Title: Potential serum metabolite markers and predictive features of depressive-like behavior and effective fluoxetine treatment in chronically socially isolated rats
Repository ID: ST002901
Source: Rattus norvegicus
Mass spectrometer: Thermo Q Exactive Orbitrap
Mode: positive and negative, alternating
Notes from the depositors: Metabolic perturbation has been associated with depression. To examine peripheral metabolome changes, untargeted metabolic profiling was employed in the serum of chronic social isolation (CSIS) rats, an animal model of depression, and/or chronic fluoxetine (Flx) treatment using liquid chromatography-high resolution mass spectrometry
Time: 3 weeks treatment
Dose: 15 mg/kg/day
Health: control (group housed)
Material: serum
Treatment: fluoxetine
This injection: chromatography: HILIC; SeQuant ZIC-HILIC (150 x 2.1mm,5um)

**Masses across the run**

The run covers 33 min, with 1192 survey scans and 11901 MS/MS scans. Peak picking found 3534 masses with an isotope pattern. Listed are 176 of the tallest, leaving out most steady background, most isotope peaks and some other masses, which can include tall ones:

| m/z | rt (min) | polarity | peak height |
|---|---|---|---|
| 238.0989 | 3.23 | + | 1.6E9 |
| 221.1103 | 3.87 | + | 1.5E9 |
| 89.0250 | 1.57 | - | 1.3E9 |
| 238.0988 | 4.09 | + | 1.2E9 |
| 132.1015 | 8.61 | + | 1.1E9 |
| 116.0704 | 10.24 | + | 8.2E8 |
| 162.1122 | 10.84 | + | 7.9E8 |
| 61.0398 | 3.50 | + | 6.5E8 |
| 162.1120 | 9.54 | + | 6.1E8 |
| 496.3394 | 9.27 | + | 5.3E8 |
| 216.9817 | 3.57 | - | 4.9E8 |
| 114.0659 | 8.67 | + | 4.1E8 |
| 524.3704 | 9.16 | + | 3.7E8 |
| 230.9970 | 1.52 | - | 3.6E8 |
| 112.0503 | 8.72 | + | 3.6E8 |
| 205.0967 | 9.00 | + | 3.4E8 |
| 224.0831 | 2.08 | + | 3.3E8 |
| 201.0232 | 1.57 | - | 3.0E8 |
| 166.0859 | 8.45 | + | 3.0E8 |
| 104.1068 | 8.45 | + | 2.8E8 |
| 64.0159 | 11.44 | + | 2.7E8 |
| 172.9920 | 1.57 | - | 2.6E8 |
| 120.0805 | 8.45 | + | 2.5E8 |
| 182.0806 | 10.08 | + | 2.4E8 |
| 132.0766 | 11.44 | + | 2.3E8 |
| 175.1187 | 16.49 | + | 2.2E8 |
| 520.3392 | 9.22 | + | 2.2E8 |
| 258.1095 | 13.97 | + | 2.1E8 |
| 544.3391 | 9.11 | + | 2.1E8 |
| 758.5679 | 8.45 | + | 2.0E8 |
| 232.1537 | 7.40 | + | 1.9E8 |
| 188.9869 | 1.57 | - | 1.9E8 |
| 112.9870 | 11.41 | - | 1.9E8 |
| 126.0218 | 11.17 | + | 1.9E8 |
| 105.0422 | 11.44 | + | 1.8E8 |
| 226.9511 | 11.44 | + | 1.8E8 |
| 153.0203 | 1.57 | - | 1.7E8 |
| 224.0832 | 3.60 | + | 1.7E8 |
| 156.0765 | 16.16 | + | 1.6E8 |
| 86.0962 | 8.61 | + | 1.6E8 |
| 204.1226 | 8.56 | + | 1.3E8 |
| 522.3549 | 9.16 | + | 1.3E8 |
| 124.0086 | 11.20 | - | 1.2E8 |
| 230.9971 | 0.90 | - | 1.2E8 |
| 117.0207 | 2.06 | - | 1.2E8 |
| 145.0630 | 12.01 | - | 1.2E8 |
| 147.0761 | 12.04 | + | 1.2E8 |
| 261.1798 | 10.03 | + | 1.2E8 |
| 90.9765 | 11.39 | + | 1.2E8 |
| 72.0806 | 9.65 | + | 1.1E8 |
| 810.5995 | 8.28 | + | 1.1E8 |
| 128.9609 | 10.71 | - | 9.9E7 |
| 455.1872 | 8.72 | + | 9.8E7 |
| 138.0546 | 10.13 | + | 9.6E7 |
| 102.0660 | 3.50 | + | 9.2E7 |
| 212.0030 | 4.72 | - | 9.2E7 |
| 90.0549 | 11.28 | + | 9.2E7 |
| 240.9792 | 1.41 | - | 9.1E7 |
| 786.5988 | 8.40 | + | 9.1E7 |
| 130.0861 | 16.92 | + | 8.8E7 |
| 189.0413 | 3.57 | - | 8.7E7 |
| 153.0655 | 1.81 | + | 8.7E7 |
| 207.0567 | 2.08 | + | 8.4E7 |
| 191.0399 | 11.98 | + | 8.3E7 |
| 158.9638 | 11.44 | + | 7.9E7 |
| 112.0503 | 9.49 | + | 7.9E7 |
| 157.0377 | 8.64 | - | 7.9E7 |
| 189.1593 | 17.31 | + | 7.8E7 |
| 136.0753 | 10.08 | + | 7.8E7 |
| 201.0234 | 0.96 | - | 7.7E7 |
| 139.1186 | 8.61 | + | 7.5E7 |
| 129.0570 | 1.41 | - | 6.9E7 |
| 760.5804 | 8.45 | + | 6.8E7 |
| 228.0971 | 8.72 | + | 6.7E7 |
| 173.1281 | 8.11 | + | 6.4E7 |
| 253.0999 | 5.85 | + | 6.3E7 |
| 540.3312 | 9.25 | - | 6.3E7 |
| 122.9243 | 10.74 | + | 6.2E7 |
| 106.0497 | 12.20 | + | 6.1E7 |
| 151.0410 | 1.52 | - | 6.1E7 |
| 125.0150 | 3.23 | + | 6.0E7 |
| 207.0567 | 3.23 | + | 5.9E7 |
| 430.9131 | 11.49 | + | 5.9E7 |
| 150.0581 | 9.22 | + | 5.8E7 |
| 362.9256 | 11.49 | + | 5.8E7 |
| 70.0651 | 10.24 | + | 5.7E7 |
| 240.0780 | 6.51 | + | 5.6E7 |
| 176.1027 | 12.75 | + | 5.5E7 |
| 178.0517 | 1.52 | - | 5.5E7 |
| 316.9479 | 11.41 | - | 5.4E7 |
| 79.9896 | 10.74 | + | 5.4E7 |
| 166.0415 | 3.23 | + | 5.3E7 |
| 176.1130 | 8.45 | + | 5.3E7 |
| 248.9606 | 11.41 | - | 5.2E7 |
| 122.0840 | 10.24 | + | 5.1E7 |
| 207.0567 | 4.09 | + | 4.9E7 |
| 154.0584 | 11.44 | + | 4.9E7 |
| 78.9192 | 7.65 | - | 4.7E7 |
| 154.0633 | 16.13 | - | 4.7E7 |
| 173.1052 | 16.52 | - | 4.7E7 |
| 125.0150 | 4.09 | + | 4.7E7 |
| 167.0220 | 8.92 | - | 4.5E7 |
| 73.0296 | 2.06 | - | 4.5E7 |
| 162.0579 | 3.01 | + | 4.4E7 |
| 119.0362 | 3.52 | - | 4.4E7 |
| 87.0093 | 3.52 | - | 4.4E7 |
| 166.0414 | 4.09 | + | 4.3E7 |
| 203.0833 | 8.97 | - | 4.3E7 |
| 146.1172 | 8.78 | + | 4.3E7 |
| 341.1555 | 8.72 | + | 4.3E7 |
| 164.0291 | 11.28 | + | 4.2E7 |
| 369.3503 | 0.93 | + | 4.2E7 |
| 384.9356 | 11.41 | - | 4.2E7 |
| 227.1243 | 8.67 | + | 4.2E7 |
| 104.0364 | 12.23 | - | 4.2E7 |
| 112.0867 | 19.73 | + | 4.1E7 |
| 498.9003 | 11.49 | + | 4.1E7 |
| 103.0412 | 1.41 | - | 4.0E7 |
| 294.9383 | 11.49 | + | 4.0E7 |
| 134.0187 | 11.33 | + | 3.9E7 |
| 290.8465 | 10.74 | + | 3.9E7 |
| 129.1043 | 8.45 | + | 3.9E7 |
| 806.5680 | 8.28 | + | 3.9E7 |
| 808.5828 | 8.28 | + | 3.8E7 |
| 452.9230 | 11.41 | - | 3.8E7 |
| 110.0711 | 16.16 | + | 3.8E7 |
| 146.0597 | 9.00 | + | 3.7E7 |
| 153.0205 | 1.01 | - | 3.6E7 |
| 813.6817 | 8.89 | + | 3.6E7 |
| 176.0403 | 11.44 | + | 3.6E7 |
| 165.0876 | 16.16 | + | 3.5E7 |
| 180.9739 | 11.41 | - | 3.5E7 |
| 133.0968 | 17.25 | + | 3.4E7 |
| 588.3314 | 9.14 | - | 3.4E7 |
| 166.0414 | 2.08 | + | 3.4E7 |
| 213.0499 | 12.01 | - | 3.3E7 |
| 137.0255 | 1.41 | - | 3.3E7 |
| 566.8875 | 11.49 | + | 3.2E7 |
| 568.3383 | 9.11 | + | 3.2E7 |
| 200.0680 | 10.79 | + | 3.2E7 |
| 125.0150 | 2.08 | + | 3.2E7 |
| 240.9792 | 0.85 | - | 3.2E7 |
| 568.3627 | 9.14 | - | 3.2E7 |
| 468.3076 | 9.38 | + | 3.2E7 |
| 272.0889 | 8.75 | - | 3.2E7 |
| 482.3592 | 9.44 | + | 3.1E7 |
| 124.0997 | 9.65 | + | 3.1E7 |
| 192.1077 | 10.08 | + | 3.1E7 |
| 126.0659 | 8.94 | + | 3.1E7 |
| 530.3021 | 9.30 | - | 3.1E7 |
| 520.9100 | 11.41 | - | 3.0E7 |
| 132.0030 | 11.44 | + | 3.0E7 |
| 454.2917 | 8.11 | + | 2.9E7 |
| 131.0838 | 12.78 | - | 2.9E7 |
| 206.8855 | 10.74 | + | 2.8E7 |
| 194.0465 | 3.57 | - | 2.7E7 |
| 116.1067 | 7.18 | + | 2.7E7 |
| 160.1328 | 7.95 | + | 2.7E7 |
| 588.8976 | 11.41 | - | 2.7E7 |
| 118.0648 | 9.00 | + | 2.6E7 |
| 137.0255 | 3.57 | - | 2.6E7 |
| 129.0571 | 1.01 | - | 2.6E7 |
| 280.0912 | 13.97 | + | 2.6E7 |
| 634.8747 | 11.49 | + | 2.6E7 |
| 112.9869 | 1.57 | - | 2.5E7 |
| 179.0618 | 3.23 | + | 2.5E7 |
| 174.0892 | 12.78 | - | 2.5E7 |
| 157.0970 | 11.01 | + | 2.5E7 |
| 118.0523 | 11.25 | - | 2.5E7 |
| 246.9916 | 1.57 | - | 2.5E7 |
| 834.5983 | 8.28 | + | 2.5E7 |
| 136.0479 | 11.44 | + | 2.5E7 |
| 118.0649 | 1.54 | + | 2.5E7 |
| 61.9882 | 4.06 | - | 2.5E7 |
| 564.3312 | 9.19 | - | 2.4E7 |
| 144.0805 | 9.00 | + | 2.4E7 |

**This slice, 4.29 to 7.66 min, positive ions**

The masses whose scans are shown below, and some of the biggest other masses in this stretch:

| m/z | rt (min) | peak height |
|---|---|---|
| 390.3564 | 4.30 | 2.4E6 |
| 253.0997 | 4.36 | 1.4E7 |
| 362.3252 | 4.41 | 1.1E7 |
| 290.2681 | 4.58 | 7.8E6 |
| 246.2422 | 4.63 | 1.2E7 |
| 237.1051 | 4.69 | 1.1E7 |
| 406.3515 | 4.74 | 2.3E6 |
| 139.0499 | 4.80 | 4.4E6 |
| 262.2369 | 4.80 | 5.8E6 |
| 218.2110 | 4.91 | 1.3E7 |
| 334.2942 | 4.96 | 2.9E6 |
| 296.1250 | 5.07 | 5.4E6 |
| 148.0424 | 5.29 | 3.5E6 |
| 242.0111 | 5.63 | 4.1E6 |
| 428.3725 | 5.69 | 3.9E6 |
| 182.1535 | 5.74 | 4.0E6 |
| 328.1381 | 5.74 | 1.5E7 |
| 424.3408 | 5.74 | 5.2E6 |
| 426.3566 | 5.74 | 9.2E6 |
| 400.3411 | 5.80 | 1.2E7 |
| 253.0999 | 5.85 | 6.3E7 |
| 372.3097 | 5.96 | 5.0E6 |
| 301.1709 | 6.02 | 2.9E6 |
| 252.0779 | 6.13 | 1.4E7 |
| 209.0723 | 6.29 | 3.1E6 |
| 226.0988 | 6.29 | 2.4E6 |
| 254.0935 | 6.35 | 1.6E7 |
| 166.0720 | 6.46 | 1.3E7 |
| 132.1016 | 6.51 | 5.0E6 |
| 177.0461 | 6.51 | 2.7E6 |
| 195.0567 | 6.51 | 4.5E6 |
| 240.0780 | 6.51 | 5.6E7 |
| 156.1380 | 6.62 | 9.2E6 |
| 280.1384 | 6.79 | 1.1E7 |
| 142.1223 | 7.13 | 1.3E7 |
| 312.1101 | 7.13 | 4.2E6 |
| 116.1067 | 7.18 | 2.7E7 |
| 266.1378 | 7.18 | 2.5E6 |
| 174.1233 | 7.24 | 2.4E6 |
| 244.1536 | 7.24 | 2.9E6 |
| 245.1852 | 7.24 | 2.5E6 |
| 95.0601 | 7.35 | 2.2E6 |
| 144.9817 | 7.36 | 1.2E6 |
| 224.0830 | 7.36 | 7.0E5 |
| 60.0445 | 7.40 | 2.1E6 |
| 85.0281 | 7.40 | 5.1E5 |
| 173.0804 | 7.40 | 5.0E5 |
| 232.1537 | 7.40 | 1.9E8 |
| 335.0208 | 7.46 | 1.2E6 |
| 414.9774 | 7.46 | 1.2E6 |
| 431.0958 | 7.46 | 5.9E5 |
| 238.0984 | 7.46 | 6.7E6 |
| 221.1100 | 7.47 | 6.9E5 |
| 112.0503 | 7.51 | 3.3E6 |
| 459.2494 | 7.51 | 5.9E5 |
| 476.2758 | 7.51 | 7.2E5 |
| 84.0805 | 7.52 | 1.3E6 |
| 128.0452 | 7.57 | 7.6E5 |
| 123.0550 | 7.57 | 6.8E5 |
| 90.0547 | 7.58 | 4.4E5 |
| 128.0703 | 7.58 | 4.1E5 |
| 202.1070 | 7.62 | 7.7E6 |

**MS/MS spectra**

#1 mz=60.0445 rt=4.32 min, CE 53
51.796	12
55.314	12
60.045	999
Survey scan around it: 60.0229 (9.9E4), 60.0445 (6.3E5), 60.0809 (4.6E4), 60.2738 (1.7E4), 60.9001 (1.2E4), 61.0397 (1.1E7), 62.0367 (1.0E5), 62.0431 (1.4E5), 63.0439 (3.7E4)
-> Ion formula probably C2H6NO+. May be an in-source fragment.

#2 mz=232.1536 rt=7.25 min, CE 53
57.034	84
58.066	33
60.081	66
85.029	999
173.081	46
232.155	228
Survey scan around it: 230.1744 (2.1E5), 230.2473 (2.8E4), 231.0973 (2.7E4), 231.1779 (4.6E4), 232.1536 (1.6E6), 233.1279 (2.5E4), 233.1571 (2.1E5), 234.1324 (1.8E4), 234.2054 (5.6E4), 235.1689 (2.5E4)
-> Composition C11H22NO4+; not identified further. Likely class: Fatty Acyls.
Assigned peaks: 232.155 = C11H22NO4+ (precursor); 173.081 = C8H13O4+ (loss of C3H9N); 85.029 = C4H5O2+ (loss of C7H17NO2); 60.081 = C3H10N+ (loss of C8H12O4); 57.034 = C3H5O+ (loss of C8H17NO3)

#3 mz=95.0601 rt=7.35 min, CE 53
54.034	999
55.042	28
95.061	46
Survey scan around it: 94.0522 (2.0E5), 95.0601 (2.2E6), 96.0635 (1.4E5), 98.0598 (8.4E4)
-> Composition C5H7N2+; not identified further.
Assigned peaks: 95.061 = C5H7N2+ (precursor); 54.034 = C3H4N+ (loss of C2H3N)

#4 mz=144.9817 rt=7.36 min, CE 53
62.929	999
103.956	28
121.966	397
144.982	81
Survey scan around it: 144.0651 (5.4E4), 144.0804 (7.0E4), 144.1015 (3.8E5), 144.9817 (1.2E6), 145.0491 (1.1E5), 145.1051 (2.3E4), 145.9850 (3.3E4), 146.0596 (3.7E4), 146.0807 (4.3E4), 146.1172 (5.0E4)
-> Likely inorganic or metal-containing ion.

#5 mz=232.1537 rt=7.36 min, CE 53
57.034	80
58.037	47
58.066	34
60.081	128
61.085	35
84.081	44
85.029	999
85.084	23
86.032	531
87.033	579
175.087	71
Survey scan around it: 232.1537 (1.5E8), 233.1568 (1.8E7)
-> Composition C11H22NO4+; not identified further.
Assigned peaks: 85.029 = C4H5O2+ (loss of C7H17NO2); 84.081 = C5H10N+ (loss of C6H12O4); 60.081 = C3H10N+ (loss of C8H12O4); 57.034 = C3H5O+ (loss of C8H17NO3)

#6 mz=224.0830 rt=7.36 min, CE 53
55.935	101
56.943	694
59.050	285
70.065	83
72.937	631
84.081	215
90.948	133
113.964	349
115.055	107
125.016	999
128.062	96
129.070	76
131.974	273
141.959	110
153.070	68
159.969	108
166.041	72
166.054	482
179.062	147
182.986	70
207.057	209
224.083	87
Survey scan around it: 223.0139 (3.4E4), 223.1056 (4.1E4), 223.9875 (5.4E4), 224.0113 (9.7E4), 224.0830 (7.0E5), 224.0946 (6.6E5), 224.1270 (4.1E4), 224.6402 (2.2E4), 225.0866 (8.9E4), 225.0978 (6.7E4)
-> No formula scored well. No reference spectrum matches. The spectrum may be mixed.

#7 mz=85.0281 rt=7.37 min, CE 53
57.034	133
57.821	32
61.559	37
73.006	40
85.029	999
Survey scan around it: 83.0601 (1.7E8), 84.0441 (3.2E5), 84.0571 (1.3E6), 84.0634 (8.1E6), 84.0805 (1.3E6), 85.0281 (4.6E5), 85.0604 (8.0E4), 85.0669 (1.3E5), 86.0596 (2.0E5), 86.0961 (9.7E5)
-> Composition C4H5O2+; not identified further. A better scan would help confirm this.
Assigned peaks: 85.029 = C4H5O2+ (precursor); 57.034 = C3H5O+ (loss of CO)
Ranked candidates for C4H4O2 [M+H]+: 2(5H)-Furanone, O=C1C=CCO1, p=0.08; 3-methylcyclopropane-1,2-dione, CC1C(=O)C1=O, p=0.05; something else, p=0.87

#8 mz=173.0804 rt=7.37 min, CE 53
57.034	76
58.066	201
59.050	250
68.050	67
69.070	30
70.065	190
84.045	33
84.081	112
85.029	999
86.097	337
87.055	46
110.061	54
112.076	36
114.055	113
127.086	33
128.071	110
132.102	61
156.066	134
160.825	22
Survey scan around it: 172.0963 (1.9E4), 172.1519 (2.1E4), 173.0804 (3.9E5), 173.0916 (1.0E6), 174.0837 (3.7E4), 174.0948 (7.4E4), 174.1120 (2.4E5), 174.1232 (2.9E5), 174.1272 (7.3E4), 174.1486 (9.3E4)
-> No formula scored well. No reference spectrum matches. The spectrum may be mixed.

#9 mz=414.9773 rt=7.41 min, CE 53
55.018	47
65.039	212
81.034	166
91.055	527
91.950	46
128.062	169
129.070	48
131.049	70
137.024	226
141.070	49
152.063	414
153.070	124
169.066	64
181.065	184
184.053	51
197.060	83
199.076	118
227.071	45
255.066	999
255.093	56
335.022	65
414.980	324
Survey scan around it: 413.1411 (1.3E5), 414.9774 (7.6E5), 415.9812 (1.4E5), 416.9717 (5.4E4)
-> Composition C15H11O10S2+; not identified further.
Assigned peaks: 414.980 = C15H11O10S2+ (precursor); 227.071 = C14H11O3+ (loss of CO7S2); 199.076 = C13H11O2+; 197.060 = C13H9O2+; 181.065 = C13H9O+; 169.066 = C12H9O+; 153.070 = C12H9+; 152.063 = C12H8+•; 141.070 = C11H9+; 137.024 = C7H5O3+; 131.049 = C9H7O+; 128.062 = C10H8+•; 91.055 = C7H7+; 81.034 = C5H5O+; 65.039 = C5H5+; 55.018 = C3H3O+

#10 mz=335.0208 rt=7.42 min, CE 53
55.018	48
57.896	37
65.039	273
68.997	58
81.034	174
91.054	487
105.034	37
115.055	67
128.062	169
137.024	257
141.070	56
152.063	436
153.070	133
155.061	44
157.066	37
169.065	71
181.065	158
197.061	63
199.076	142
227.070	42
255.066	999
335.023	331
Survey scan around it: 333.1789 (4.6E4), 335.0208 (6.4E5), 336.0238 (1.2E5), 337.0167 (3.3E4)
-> C15H11O7S+; most likely C15H10O7S as [M+H]+. No structure assigned.
Assigned peaks: 335.023 = C15H11O7S+ (precursor); 255.066 = C15H11O4+ (loss of SO3); 227.070 = C14H11O3+ (loss of CO4S); 199.076 = C13H11O2+ (loss of C2O5S); 197.061 = C13H9O2+ (loss of C2H2O5S); 181.065 = C13H9O+ (loss of C2H2O6S); 169.065 = C12H9O+ (loss of C3H2O6S); 153.070 = C12H9+ (loss of C3H2O7S); 152.063 = C12H8+•; 141.070 = C11H9+ (loss of C4H2O7S); 137.024 = C7H5O3+ (loss of C8H6O4S); 128.062 = C10H8+•; 115.055 = C9H7+; 91.054 = C7H7+; 81.034 = C5H5O+; 68.997 = C3HO2+; 65.039 = C5H5+; 55.018 = C3H3O+
Ranked candidates for C15H10O7S [M+H]+: Daidzein 4'-sulfate, O=c1c(-c2ccc(OS(=O)(=O)O)cc2)coc2cc(O)ccc12, p=0.18; something else, p=0.82

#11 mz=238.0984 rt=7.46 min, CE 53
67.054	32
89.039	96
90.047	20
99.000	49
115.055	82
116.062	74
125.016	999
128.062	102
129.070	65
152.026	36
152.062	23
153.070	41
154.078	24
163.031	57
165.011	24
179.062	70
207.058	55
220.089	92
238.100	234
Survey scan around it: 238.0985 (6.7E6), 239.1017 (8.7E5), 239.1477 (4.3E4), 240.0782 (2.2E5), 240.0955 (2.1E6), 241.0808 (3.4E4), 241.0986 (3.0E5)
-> [M+H]+ of Ketamine (C13H16ClNO); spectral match. CNC1(c2ccccc2Cl)CCCCC1=O.
Assigned peaks: 238.100 = C13H17ClNO+ (precursor); 165.011 = C9H6ClO+ (loss of C4H11N); 163.031 = C10H8Cl+ (loss of C3H9NO); 152.026 = C8H7ClN+ (loss of C5H10O); 129.070 = C10H9+ (loss of C3H8ClNO); 128.062 = C10H8+•; 125.016 = C7H6Cl+ chlorobenzyl; 115.055 = C9H7+ (loss of C4H10ClNO); 99.000 = C5H4Cl+ (loss of C8H13NO); 89.039 = C7H5+ (loss of C6H12ClNO); 67.054 = C5H7+ (loss of C8H10ClNO)

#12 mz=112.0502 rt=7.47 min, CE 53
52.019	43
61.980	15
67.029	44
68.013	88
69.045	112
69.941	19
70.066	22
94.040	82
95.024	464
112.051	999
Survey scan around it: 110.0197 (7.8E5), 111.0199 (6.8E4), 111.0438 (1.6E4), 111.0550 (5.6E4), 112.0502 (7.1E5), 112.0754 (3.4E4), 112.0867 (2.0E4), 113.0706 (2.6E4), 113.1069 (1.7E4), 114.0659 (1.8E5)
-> Neutral formula C4H5N3O ([M+H]+); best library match Cytosine, SMILES Nc1ccnc(=O)[nH]1.
Assigned peaks: 112.051 = C4H6N3O+ (precursor); 95.024 = C4H3N2O+ (loss of NH3); 94.040 = C4H4N3+ (loss of H2O); 69.045 = C3H5N2+ (loss of HNCO); 68.013 = C3H2NO+ (loss of CH4N2); 67.029 = C3H3N2+ (loss of CH3NO); 52.019 = C3H2N+ (loss of CH4N2O)

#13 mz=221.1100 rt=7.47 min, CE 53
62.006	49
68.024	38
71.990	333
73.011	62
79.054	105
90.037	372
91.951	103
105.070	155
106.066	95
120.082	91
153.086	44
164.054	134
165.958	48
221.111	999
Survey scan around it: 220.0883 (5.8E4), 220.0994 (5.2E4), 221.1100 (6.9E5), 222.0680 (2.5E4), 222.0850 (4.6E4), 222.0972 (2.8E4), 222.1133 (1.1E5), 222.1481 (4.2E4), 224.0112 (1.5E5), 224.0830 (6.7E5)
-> [M+H]+ of C12H16N2S: Xylazine, Cc1cccc(C)c1NC1=NCCCS1, or an isomer much like it. Likely class: Benzene and substituted derivatives.
Assigned peaks: 221.111 = C12H17N2S+ (precursor); 164.054 = C9H10NS+ (loss of C3H7N); 120.082 = C8H10N+ (loss of C4H7NS); 106.066 = C7H8N+ (loss of C5H9NS); 105.070 = C8H9+ (loss of C4H8N2S); 90.037 = C3H8NS+ (loss of C9H9N); 79.054 = C6H7+ (loss of C6H10N2S); 73.011 = C3H5S+ (loss of C9H12N2); 71.990 = C2H2NS+ (loss of C10H15N); 62.006 = CH4NS+ (loss of C11H13N)
Ranked candidates for C12H16N2S [M+H]+: Xylazine, Cc1cccc(C)c1NC1=NCCCS1, p=0.48; something else, p=0.52

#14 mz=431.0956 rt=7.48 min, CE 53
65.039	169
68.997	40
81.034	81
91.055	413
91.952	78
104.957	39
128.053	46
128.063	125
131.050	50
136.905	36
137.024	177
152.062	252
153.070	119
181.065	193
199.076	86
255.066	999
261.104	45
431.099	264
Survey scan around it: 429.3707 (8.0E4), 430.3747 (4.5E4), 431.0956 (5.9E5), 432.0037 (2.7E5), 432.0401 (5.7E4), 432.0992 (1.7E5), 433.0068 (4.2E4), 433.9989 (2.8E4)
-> Tentatively daidzein-7-o-glucuronide, O=C(O)C1OC(Oc2ccc3c(=O)c(-c4ccc(O)cc4)coc3c2)C(O)C(O)C1O or a related isomer (C21H18O10, [M+H]+). Likely class: Isoflavonoids.
Assigned peaks: 431.099 = C21H19O10+ (precursor); 255.066 = C15H11O4+ (loss of C6H8O6); 199.076 = C13H11O2+; 181.065 = C13H9O+; 153.070 = C12H9+; 152.062 = C12H8+•; 137.024 = C7H5O3+; 131.050 = C9H7O+; 128.063 = C10H8+•; 91.055 = C7H7+; 81.034 = C5H5O+; 68.997 = C3HO2+; 65.039 = C5H5+

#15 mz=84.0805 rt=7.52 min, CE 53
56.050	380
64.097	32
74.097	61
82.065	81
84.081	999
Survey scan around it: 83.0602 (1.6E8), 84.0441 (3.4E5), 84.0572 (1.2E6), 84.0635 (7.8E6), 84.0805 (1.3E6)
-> Composition C5H10N+; not identified further.
Assigned peaks: 84.081 = C5H10N+ (precursor); 56.050 = C3H6N+ (loss of C2H4)

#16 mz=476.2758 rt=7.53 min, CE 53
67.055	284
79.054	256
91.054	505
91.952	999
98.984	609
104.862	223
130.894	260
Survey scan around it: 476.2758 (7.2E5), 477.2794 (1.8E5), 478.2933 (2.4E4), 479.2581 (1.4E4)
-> No formula scored well. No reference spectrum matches.

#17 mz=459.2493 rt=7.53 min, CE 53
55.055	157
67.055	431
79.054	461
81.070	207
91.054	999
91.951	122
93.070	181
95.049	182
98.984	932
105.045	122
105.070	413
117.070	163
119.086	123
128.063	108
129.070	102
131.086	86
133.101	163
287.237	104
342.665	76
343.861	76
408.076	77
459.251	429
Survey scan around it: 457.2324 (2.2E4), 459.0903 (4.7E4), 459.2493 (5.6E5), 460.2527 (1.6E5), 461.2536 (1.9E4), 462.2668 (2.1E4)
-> Ranked ion formulas (unconfirmed): C23H40O7P+ 0.78; C28H36NaO4+ 0.11. The first would be C23H39O7P as [M+H]+. Under C23H40O7P+: fragment formulas: 287.237 C20H31O+, 133.101 C10H13+, 131.086 C10H11+, 129.070 C10H9+, 119.086 C9H11+, 117.070 C9H9+, 105.070 C8H9+, 98.984 H4O4P+, 95.049 C6H7O+, 93.070 C7H9+, 91.054 C7H7+, 81.070 C6H9+, 79.054 C6H7+, 67.055 C5H7+, 55.055 C4H7+. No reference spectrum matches.

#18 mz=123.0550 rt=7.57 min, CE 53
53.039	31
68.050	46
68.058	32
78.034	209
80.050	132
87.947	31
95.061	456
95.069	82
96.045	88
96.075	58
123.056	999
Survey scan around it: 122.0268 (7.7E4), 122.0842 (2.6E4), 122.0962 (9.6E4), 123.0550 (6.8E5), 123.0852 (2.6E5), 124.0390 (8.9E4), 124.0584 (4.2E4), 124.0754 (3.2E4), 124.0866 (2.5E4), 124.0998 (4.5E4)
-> C6H7N2O+; most likely C6H6N2O as [M+H]+. No structure assigned.
Assigned peaks: 123.056 = C6H7N2O+ (precursor); 96.045 = C5H6NO+ (loss of HCN); 95.061 = C5H7N2+ (loss of CO); 80.050 = C5H6N+ (loss of HNCO); 78.034 = C5H4N+ (loss of CH3NO); 68.050 = C4H6N+ (loss of C2HNO); 53.039 = C4H5+ (loss of C2H2N2O)
Ranked candidates for C6H6N2O [M+H]+: Nicotinamide, NC(=O)c1cccnc1, p=0.07; 2-amino-4-iminocyclohexa-2,5-dien-1-one, N=C1C=CC(=O)C(N)=C1, p=0.06; Isonicotinamide, NC(=O)c1ccncc1, p=0.06; 4,5-dihydro-1H-pyrrolo[3,4-b]pyrrol-6-one, O=C1NCc2cc[nH]c21, p=0.03; something else, p=0.78

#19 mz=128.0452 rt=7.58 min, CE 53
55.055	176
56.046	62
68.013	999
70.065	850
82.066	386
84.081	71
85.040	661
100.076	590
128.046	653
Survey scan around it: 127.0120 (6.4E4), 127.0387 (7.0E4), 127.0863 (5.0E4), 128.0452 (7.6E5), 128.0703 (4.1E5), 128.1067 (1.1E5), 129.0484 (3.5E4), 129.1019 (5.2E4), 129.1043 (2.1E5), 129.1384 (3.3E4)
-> C4H6N3O2+; most likely C4H5N3O2 as [M+H]+. No structure assigned.

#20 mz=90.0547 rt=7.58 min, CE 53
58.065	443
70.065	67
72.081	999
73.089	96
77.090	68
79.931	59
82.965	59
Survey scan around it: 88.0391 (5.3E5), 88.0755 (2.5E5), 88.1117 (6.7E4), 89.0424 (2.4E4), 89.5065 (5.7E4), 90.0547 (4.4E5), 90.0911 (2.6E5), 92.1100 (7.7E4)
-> Composition C3H8NO2+; not identified further.

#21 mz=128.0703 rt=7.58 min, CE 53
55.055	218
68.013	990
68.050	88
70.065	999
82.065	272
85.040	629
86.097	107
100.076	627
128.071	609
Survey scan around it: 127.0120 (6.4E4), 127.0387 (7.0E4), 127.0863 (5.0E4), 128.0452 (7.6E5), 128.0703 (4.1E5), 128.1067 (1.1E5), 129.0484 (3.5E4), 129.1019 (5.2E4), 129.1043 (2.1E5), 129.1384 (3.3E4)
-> Composition C6H10NO2+; not identified further. May be an in-source fragment.
Assigned peaks: 128.071 = C6H10NO2+ (precursor); 100.076 = C5H10NO+ (loss of CO); 82.065 = C5H8N+ (loss of CH2O2); 70.065 = C4H8N+ (loss of C2H2O2); 68.050 = C4H6N+ (loss of C2H4O2); 68.013 = C3H2NO+ (loss of C3H8O); 55.055 = C4H7+ (loss of C2H3NO2)

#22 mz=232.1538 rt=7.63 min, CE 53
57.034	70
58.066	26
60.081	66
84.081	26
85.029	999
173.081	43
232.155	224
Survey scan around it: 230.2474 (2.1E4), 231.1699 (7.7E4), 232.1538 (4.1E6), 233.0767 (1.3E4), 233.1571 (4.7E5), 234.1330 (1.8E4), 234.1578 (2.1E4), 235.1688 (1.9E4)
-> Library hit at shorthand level: CAR 4:0 | C11H22NO4 | [M]+. The spectrum gives chain length, not branching or attachment site.
Assigned peaks: 232.155 = C11H22NO4+ (precursor); 173.081 = C8H13O4+ (loss of C3H9N); 85.029 = C4H5O2+ (loss of C7H17NO2); 84.081 = C5H10N+ (loss of C6H12O4); 60.081 = C3H10N+ (loss of C8H12O4); 58.066 = C3H8N+ (loss of C8H14O4); 57.034 = C3H5O+ (loss of C8H17NO3)

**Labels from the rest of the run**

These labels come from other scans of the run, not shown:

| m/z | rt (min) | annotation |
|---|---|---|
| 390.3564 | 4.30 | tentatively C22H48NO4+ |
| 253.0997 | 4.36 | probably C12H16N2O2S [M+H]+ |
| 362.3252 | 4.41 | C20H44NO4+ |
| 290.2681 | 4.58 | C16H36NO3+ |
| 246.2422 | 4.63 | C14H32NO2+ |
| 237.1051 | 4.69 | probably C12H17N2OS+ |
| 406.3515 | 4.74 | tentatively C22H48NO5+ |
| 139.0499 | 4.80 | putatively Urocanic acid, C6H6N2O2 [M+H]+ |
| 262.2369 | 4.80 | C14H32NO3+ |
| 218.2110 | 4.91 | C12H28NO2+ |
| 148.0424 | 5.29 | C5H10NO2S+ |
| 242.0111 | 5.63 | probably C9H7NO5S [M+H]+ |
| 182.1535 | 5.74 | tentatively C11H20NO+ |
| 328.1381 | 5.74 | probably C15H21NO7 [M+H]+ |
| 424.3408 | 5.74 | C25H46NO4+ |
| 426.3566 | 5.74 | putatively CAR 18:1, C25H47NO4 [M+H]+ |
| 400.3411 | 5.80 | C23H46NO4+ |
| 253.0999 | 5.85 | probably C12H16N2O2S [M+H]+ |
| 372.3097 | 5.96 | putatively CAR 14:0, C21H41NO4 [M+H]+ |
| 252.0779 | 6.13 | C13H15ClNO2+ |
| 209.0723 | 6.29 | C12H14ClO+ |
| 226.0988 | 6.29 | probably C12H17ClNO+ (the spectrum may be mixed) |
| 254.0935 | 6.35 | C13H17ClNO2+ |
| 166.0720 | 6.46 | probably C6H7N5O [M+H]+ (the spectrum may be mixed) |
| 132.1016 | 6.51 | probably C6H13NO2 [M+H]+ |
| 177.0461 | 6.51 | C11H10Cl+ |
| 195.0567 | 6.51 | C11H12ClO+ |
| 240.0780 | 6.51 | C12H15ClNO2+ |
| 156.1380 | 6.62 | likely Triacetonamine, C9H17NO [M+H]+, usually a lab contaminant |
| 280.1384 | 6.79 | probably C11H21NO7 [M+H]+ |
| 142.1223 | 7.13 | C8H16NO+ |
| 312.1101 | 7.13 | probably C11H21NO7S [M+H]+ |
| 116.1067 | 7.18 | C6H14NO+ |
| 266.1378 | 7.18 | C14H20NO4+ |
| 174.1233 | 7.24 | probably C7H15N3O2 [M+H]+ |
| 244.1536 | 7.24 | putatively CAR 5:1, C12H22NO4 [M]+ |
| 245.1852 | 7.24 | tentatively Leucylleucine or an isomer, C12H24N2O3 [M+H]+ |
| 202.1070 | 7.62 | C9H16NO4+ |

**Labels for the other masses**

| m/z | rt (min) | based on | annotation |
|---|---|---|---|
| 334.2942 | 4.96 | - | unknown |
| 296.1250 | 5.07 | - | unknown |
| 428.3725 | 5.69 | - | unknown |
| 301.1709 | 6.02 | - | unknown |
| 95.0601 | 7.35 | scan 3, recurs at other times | C5H7N2+ (perhaps background, or a peak's tail) |
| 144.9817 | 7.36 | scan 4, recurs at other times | probably an inorganic or metal-containing ion (perhaps background, or a peak's tail) |
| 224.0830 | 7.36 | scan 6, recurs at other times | unknown (perhaps background, or a peak's tail) |
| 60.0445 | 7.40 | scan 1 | tentatively C2H6NO+ |
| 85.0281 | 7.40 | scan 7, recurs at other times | probably C4H5O2+ (perhaps background, or a peak's tail) |
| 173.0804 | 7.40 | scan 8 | unknown |
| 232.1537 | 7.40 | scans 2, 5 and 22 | putatively CAR 4:0, C11H22NO4 [M]+ |
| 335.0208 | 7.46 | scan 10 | probably C15H10O7S [M+H]+ |
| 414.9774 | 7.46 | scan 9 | C15H11O10S2+ |
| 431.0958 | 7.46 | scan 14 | tentatively daidzein-7-o-glucuronide or an isomer, C21H18O10 [M+H]+ |
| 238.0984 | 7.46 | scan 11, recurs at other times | putatively Ketamine, C13H16ClNO [M+H]+ (perhaps background, or a peak's tail) |
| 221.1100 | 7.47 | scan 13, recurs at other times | Xylazine or an isomer, C12H16N2S [M+H]+ (perhaps background, or a peak's tail) |
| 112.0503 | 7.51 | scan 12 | putatively Cytosine, C4H5N3O [M+H]+ |
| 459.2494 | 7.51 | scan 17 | unknown |
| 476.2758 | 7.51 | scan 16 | unknown |
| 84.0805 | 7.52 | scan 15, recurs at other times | C5H10N+ (perhaps background, or a peak's tail) |
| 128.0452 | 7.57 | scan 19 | probably C4H5N3O2 [M+H]+ |
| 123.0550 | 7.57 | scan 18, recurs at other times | probably C6H6N2O [M+H]+ (perhaps background, or a peak's tail) |
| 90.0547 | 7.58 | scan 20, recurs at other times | probably C3H8NO2+ (perhaps background, or a peak's tail) |
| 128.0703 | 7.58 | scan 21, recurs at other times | C6H10NO2+ (perhaps background, or a peak's tail) |